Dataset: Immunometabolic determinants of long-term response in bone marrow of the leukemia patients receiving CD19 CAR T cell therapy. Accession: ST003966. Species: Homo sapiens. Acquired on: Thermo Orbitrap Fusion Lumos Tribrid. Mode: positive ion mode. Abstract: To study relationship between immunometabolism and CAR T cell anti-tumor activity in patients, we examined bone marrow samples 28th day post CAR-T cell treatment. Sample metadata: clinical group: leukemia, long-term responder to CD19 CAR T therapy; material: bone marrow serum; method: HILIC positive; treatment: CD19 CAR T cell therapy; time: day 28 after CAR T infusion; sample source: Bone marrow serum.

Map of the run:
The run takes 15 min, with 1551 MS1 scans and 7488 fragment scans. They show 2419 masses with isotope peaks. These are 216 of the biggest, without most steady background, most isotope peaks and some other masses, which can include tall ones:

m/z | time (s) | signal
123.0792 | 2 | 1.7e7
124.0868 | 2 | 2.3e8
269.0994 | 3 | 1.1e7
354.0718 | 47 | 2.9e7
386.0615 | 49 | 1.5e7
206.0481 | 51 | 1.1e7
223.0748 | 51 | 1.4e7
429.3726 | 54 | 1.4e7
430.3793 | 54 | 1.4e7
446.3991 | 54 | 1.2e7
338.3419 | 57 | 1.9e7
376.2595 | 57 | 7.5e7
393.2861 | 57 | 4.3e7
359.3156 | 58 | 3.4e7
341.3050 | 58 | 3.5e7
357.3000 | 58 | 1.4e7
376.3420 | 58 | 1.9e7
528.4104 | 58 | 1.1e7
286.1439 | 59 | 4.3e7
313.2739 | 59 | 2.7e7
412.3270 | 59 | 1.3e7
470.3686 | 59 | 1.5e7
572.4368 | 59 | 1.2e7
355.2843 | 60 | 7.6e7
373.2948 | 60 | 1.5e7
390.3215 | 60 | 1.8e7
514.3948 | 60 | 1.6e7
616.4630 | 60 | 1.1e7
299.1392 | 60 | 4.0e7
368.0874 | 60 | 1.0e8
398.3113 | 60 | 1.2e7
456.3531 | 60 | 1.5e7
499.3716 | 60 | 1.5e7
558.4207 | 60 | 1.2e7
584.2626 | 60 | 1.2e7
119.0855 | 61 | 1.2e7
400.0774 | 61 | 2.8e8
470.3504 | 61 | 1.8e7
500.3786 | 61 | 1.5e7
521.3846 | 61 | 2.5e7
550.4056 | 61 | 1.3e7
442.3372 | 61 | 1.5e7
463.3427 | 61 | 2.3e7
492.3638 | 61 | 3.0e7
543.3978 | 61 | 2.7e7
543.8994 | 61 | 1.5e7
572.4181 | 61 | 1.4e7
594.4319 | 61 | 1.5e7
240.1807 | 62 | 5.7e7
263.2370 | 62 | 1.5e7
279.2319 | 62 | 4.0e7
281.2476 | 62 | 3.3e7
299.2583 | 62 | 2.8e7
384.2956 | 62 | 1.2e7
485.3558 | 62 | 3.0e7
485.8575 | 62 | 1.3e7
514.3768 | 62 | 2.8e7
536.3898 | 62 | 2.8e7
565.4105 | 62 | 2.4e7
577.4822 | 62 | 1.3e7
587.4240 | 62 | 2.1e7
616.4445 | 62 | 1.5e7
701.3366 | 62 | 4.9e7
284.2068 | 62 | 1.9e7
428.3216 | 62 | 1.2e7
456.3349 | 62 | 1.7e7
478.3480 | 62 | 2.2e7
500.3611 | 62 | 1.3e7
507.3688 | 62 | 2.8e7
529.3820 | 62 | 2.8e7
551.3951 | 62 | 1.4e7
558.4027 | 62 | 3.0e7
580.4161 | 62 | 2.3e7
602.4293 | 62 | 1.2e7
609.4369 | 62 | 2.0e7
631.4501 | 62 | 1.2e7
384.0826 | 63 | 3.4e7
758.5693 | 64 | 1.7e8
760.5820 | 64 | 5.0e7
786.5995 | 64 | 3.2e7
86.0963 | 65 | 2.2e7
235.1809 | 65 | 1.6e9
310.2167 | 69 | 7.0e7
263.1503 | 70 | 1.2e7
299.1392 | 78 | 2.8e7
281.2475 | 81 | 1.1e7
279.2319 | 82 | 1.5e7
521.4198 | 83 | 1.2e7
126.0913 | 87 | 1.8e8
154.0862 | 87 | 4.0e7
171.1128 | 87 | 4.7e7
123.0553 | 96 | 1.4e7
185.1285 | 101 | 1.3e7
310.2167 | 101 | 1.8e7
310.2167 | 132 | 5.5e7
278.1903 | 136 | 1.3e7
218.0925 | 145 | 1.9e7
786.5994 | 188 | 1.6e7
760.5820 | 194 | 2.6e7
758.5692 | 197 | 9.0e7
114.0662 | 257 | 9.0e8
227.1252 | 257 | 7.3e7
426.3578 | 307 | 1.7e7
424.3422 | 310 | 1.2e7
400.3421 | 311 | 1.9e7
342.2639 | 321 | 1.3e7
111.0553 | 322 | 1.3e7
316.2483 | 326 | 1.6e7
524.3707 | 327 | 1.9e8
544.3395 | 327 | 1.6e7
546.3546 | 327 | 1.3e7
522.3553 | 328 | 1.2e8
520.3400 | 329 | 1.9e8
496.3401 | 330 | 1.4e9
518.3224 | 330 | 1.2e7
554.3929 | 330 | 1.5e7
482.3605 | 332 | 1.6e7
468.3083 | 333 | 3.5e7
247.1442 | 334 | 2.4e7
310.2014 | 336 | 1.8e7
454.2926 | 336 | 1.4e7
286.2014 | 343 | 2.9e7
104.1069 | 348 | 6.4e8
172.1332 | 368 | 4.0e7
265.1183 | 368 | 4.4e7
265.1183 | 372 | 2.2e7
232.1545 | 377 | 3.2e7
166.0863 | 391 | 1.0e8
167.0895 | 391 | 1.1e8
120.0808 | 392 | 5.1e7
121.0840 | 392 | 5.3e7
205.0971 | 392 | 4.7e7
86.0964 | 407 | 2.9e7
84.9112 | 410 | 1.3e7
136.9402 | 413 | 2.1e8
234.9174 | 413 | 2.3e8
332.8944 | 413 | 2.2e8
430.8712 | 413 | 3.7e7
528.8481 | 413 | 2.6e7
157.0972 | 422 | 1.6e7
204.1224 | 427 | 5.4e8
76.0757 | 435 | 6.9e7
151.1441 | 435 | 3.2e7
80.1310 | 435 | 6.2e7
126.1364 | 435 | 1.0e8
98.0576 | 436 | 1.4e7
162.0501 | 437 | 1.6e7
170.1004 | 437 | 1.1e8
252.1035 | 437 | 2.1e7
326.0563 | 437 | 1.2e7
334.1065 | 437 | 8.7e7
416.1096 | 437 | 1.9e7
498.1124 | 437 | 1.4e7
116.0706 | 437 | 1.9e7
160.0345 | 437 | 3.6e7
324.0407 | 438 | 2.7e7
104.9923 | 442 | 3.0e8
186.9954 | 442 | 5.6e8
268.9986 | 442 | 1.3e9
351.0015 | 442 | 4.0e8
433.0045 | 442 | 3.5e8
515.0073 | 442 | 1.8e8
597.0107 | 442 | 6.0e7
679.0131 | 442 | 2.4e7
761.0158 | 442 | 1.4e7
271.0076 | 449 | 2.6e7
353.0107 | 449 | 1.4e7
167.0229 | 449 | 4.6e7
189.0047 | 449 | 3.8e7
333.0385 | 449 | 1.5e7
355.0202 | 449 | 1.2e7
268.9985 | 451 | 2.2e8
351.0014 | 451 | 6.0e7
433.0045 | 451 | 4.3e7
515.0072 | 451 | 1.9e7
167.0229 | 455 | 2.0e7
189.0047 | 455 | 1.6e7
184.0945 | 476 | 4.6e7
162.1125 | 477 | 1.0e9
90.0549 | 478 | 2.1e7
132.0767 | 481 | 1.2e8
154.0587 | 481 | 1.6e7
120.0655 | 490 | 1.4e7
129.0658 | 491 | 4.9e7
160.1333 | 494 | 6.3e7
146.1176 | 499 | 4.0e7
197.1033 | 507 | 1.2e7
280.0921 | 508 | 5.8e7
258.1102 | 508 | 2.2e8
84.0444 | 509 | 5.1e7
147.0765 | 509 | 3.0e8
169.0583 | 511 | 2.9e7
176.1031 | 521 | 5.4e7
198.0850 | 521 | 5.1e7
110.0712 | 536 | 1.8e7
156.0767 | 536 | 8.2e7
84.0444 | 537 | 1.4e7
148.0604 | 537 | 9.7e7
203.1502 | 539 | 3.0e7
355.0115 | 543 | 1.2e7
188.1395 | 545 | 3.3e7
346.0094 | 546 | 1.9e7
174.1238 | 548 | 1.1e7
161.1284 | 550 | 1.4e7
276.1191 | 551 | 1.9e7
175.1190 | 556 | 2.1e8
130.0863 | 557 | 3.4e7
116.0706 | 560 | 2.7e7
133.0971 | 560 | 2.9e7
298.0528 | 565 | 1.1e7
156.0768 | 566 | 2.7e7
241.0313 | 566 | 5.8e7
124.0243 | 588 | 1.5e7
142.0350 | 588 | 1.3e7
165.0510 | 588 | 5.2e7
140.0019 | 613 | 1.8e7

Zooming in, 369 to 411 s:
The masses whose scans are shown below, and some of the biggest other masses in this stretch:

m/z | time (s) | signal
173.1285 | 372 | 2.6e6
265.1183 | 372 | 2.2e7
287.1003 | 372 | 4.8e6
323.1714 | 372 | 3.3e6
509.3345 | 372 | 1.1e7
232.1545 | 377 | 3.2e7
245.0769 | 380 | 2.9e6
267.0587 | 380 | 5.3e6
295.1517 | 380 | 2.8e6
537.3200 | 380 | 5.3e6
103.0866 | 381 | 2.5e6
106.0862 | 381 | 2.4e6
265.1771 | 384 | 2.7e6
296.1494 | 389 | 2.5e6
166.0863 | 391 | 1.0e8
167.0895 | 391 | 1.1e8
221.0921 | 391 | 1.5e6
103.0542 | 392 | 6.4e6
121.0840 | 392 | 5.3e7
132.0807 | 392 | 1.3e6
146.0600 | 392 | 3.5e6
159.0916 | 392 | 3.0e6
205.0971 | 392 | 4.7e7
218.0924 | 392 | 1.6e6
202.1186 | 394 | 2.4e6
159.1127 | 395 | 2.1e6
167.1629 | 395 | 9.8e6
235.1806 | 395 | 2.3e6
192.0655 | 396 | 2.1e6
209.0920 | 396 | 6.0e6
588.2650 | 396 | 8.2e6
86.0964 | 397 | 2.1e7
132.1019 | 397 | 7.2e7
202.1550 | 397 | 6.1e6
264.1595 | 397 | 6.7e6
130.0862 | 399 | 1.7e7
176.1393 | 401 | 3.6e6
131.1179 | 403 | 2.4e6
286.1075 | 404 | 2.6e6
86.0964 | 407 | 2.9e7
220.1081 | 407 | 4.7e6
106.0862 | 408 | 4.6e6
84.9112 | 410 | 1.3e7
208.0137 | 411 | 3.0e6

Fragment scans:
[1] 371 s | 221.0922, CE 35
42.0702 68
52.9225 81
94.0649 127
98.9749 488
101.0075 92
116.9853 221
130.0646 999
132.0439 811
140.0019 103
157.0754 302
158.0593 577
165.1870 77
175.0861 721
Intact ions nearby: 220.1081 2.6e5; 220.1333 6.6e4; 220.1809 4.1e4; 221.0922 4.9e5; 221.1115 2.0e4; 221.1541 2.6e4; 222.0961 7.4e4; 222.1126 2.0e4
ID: Ion C11H13N2O3+, likely [M+H]+ of C11H12N2O3; structure open. Confidence 0.98.
Peak assignments:
  94.0649 C6H8N+
  130.0646 C9H8N+
  132.0439 C8H6NO+
  157.0754 C10H9N2+
  158.0593 C10H8NO+
  175.0861 C10H11N2O+
Chance of each structure for C11H12N2O3 [M+H]+:
  Oxindolylalanine, NC(CC1C(=O)Nc2ccccc21)C(=O)O, p=48%
  O=C(O)C1CC2c3ccccc3NOC2N1, p=8%
  O=C(O)C1CC2(O)c3ccccc3NC2N1, p=3%
  something else, p=41%

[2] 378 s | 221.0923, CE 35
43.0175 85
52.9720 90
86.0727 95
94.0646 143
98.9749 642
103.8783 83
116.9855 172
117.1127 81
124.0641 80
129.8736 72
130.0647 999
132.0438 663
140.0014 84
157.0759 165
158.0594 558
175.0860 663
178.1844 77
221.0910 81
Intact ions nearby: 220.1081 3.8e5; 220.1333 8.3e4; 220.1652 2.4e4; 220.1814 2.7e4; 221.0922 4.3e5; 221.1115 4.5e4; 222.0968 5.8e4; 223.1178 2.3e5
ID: Ion C11H13N2O3+, likely [M+H]+ of C11H12N2O3; structure open. Confidence 0.97.
Peak assignments:
  43.0175 C2H3O+
  94.0646 C6H8N+
  130.0647 C9H8N+
  132.0438 C8H6NO+
  157.0759 C10H9N2+
  158.0594 C10H8NO+
  175.0860 C10H11N2O+
  221.0910 C11H13N2O3+ precursor
Chance of each structure for C11H12N2O3 [M+H]+:
  Oxindolylalanine, NC(CC1C(=O)Nc2ccccc21)C(=O)O, p=48%
  O=C(O)C1CC2c3ccccc3NOC2N1, p=8%
  O=C(O)C1CC2(O)c3ccccc3NC2N1, p=3%
  something else, p=41%

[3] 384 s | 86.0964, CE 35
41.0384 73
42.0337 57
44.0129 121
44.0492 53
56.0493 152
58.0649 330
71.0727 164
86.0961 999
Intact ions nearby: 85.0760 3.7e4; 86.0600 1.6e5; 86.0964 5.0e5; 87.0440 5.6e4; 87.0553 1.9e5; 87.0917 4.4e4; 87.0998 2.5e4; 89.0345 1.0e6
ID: The ion is C5H12N+. May be an in-source fragment. Confidence 0.99.
Peak assignments:
  41.0384 C3H5+
  42.0337 C2H4N+
  44.0492 C2H6N+
  56.0493 C3H6N+
  58.0649 C3H8N+
  86.0961 C5H12N+ precursor

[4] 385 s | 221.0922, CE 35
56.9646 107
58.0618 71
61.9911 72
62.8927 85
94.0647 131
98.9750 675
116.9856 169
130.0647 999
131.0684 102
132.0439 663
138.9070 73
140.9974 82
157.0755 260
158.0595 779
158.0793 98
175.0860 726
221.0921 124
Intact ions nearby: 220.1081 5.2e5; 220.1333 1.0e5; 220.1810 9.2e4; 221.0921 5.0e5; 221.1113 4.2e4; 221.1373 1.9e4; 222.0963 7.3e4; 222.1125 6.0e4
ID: Ion C11H13N2O3+, likely [M+H]+ of C11H12N2O3; structure open. Confidence 0.98.
Peak assignments:
  94.0647 C6H8N+
  130.0647 C9H8N+
  132.0439 C8H6NO+
  157.0755 C10H9N2+
  158.0595 C10H8NO+
  175.0860 C10H11N2O+
  221.0921 C11H13N2O3+ precursor
Chance of each structure for C11H12N2O3 [M+H]+:
  Oxindolylalanine, NC(CC1C(=O)Nc2ccccc21)C(=O)O, p=48%
  O=C(O)C1CC2c3ccccc3NOC2N1, p=8%
  O=C(O)C1CC2(O)c3ccccc3NC2N1, p=3%
  something else, p=41%

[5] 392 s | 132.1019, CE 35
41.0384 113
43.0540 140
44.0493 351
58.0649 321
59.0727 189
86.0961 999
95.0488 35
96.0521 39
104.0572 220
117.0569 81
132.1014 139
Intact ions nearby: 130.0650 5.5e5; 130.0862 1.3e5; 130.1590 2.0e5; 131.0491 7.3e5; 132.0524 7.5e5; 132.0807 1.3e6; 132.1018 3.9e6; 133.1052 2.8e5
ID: The ion is C6H14NO2+. Confidence 1.00.
Peak assignments:
  41.0384 C3H5+
  43.0540 C3H7+
  44.0493 C2H6N+
  58.0649 C3H8N+
  86.0961 C5H12N+
  132.1014 C6H14NO2+ precursor

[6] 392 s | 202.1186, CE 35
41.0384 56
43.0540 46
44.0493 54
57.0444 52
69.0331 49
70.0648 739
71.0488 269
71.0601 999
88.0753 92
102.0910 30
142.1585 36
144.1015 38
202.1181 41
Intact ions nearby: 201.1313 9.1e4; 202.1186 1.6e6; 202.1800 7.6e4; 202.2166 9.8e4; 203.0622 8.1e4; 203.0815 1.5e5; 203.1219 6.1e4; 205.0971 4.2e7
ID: Ion C8H16N3O3+, likely [M+H]+ of C8H15N3O3; structure open. Confidence 0.97. Likely class: Carboxylic acids and derivatives.
Peak assignments:
  41.0384 C3H5+
  43.0540 C3H7+
  44.0493 C2H6N+
  57.0444 C2H5N2+
  69.0331 C4H5O+
  70.0648 C4H8N+
  71.0488 C4H7O+
  71.0601 C3H7N2+
  88.0753 C4H10NO+
  202.1181 C8H16N3O3+ precursor
Chance of each structure for C8H15N3O3 [M+H]+:
  2-Oxo-5-(3,3-dimethylguanidine-1-yl)pentanoic acid, CN(C)C(N)=NCCCC(=O)C(=O)O, p=26%
  5-(3,3'-dimethylguanidino)-2-oxopentanoate, CN=C(NC)NCCCC(=O)C(=O)O, p=26%
  CN(C)NC=NCCCC(=O)C(=O)O, p=5%
  something else, p=43%

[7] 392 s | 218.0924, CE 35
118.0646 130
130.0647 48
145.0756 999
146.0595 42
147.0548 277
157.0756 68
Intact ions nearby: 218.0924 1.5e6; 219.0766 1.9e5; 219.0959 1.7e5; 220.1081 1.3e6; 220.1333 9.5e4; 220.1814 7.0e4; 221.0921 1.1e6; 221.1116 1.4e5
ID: Ion C11H12N3O2+, likely [M+H]+ of C11H11N3O2; structure open. Confidence 0.86.
Peak assignments:
  118.0646 C8H8N+
  130.0647 C9H8N+
  145.0756 C9H9N2+
  146.0595 C9H8NO+
  147.0548 C8H7N2O+
  157.0756 C10H9N2+

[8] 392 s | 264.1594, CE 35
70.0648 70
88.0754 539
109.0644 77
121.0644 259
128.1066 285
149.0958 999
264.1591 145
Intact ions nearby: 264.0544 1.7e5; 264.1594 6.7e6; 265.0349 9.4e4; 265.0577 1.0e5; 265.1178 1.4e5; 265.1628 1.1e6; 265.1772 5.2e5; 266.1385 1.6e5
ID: The ion is C15H22NO3+. Confidence 1.00.
Peak assignments:
  70.0648 C4H8N+
  88.0754 C4H10NO+
  109.0644 C7H9O+
  121.0644 C8H9O+
  128.1066 C7H14NO+
  149.0958 C10H13O+
  264.1591 C15H22NO3+ precursor

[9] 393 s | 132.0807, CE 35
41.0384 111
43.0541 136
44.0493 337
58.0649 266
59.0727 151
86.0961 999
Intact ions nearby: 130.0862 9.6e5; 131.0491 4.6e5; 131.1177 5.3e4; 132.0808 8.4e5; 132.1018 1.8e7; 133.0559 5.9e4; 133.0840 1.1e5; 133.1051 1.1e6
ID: Best ion formula, uncertain: C9H10N+. The spectrum may be mixed.

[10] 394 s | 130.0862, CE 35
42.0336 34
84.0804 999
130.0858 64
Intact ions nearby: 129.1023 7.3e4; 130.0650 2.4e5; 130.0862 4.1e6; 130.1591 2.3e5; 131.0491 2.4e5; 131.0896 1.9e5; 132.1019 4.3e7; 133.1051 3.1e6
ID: Ion C6H12NO2+, likely [M+H]+ of C6H11NO2; structure open. Confidence 0.96. Likely class: Carboxylic acids and derivatives.
Peak assignments:
  84.0804 C5H10N+
  130.0858 C6H12NO2+ precursor
Chance of each structure for C6H11NO2 [M+H]+:
  Pipecolic acid, O=C(O)C1CCCCN1, p=18%
  cycloleucine, NC1(C(=O)O)CCCC1, p=4%
  N-Methyl-L-proline, CN1CCCC1C(=O)O, p=4%
  something else, p=74%

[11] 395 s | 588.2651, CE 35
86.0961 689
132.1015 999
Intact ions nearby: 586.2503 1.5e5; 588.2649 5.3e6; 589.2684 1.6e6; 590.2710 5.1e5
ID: Best ion formula, uncertain: C27H42NO13+. Confidence 0.73.
Peak assignments:
  86.0961 C5H12N+
  132.1015 C6H14NO2+

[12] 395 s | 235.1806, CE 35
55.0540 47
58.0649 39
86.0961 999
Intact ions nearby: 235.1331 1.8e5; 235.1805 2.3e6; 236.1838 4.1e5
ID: Ion C14H23N2O+, likely [M+H]+ of C14H22N2O; structure open. Confidence 0.99.
Peak assignments:
  55.0540 C4H7+
  86.0961 C5H12N+

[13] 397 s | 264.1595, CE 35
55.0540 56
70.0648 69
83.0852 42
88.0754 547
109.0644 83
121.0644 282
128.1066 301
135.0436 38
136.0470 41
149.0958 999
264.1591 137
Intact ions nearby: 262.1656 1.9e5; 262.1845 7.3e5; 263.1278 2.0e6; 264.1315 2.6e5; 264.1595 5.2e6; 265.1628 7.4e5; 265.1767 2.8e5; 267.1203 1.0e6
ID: The ion is C15H22NO3+. Confidence 1.00. Likely class: Organooxygen compounds.
Peak assignments:
  55.0540 C4H7+
  70.0648 C4H8N+
  83.0852 C6H11+
  88.0754 C4H10NO+
  109.0644 C7H9O+
  121.0644 C8H9O+
  128.1066 C7H14NO+
  149.0958 C10H13O+
  264.1591 C15H22NO3+ precursor

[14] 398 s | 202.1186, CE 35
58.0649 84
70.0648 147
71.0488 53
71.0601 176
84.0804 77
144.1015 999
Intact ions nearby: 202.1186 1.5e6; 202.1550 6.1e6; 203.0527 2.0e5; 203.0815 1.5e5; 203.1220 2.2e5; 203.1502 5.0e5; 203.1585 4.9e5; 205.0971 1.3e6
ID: Tentatively 2-Oxo-5-(3,3-dimethylguanidine-1-yl)pentanoic acid, CN(C)C(N)=NCCCC(=O)C(=O)O (C8H15N3O3, [M+H]+). Confidence 0.64. The spectrum may be mixed.
Peak assignments:
  58.0649 C3H8N+
  70.0648 C4H8N+
  71.0488 C4H7O+
  71.0601 C3H7N2+
  84.0804 C5H10N+
  144.1015 C7H14NO2+
Chance of each structure for C8H15N3O3 [M+H]+:
  2-Oxo-5-(3,3-dimethylguanidine-1-yl)pentanoic acid, CN(C)C(N)=NCCCC(=O)C(=O)O, p=64%
  5-(3,3'-dimethylguanidino)-2-oxopentanoate, CN=C(NC)NCCCC(=O)C(=O)O, p=5%
  something else, p=31%

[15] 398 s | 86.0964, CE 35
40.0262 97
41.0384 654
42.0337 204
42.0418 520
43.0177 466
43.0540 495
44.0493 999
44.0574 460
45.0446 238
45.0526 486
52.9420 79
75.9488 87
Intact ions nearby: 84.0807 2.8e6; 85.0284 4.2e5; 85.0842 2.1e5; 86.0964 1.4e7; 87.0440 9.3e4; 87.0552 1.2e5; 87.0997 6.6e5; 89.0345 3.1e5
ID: The ion is C5H12N+. May be an in-source fragment. Confidence 0.98.
Peak assignments:
  41.0384 C3H5+
  42.0337 C2H4N+
  43.0540 C3H7+
  44.0493 C2H6N+

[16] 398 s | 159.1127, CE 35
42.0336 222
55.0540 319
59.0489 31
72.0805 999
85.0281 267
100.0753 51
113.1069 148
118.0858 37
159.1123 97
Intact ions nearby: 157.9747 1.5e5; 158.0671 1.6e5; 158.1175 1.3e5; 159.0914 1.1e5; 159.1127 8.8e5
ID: Ion C7H15N2O2+, likely [M+H]+ of C7H14N2O2; structure open. Confidence 0.79.
Peak assignments:
  42.0336 C2H4N+
  55.0540 C4H7+
  72.0805 C4H10N+
  85.0281 C4H5O2+
  100.0753 C5H10NO+
  113.1069 C6H13N2+
  159.1123 C7H15N2O2+ precursor

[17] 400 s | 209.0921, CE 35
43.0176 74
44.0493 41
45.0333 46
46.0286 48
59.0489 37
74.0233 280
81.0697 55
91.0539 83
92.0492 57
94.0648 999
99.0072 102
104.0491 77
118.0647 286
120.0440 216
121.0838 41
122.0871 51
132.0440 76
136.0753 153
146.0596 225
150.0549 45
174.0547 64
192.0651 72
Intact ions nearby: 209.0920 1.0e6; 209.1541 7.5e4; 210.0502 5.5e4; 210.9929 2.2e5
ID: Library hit: Kynurenine; C10H12N2O3; [M+H]+; c1(N)ccccc1C(=O)CC(N)C(=O)O. Class: Organic oxygen compounds / Organooxygen compounds.
Peak assignments:
  43.0176 C2H3O+
  44.0493 C2H6N+
  46.0286 CH4NO+
  74.0233 C2H4NO2+
  91.0539 C7H7+
  92.0492 C6H6N+
  94.0648 C6H8N+
  99.0072 C4H3O3+
  104.0491 C7H6N+
  118.0647 C8H8N+
  120.0440 C7H6NO+
  132.0440 C8H6NO+
  136.0753 C8H10NO+
  146.0596 C9H8NO+
  150.0549 C8H8NO2+
  174.0547 C10H8NO2+
  192.0651 C10H10NO3+

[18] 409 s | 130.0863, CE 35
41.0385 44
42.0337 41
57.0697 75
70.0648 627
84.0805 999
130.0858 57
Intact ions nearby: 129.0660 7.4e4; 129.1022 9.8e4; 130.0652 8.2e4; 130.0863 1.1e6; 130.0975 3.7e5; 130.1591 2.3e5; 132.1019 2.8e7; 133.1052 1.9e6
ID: Ion C6H12NO2+, likely [M+H]+ of C6H11NO2; structure open. Confidence 0.93. Likely class: Carboxylic acids and derivatives.
Peak assignments:
  41.0385 C3H5+
  42.0337 C2H4N+
  57.0697 C4H9+
  70.0648 C4H8N+
  84.0805 C5H10N+
  130.0858 C6H12NO2+ precursor
Chance of each structure for C6H11NO2 [M+H]+:
  Pipecolic acid, O=C(O)C1CCCCN1, p=37%
  something else, p=63%

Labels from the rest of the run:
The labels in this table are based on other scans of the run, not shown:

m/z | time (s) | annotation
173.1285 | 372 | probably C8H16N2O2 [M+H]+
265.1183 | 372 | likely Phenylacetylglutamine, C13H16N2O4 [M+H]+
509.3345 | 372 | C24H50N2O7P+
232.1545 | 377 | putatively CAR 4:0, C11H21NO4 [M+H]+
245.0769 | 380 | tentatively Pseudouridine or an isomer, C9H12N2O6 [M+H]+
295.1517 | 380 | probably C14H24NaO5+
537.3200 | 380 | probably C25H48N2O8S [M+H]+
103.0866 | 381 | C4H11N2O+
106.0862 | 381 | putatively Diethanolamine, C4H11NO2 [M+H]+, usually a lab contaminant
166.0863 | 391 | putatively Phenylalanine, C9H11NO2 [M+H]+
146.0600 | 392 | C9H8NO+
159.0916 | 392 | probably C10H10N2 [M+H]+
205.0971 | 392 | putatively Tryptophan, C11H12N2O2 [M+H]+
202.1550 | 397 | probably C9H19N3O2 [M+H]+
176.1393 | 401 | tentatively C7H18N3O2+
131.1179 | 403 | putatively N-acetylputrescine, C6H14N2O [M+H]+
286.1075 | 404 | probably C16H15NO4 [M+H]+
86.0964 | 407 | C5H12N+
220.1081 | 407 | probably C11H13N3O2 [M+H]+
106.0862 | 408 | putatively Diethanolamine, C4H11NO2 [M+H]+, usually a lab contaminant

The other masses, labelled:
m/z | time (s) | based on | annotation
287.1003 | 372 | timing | probably [M+Na]+ of the molecule that gives 265.1183 (likely Phenylacetylglutamine)
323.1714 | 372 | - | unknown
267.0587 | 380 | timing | probably [M+Na]+ of the molecule that gives 245.0769 (tentatively Pseudouridine or an isomer)
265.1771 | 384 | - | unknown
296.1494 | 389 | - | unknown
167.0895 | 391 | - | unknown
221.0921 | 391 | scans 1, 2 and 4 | probably C11H12N2O3 [M+H]+
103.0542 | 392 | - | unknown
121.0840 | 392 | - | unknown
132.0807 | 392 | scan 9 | tentatively C9H10N+ (the spectrum may be mixed)
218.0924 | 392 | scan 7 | probably C11H11N3O2 [M+H]+
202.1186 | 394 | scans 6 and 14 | tentatively 2-Oxo-5-(3,3-dimethylguanidine-1-yl)pentanoic acid, C8H15N3O3 [M+H]+ (the spectrum may be mixed)
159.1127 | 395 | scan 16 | probably C7H14N2O2 [M+H]+
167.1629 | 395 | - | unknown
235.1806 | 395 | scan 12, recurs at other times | probably C14H22N2O [M+H]+ (perhaps background, or a peak's tail)
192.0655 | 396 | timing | probably [M+H-NH3]+ of the molecule that gives 209.0920 (putatively Kynurenine)
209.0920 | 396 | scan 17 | putatively Kynurenine, C10H12N2O3 [M+H]+
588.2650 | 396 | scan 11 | tentatively C27H42NO13+
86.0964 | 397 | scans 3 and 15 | C5H12N+
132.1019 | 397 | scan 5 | C6H14NO2+
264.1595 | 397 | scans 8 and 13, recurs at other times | C15H22NO3+ (perhaps background, or a peak's tail)
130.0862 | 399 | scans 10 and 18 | probably C6H11NO2 [M+H]+
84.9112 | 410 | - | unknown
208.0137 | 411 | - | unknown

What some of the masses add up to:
- At 372 s, 2 masses probably come from one molecule, likely Phenylacetylglutamine (C13H16N2O4): 265.1183 [M+H]+ and 287.1003 [M+Na]+.
- At 380 s, 2 masses probably come from one molecule, tentatively Pseudouridine or an isomer (C9H12N2O6): 245.0769 [M+H]+ and 267.0587 [M+Na]+.
- At 396 s, 2 masses probably come from one molecule, putatively Kynurenine (C10H12N2O3): 209.0920 [M+H]+ and 192.0655 [M+H-NH3]+.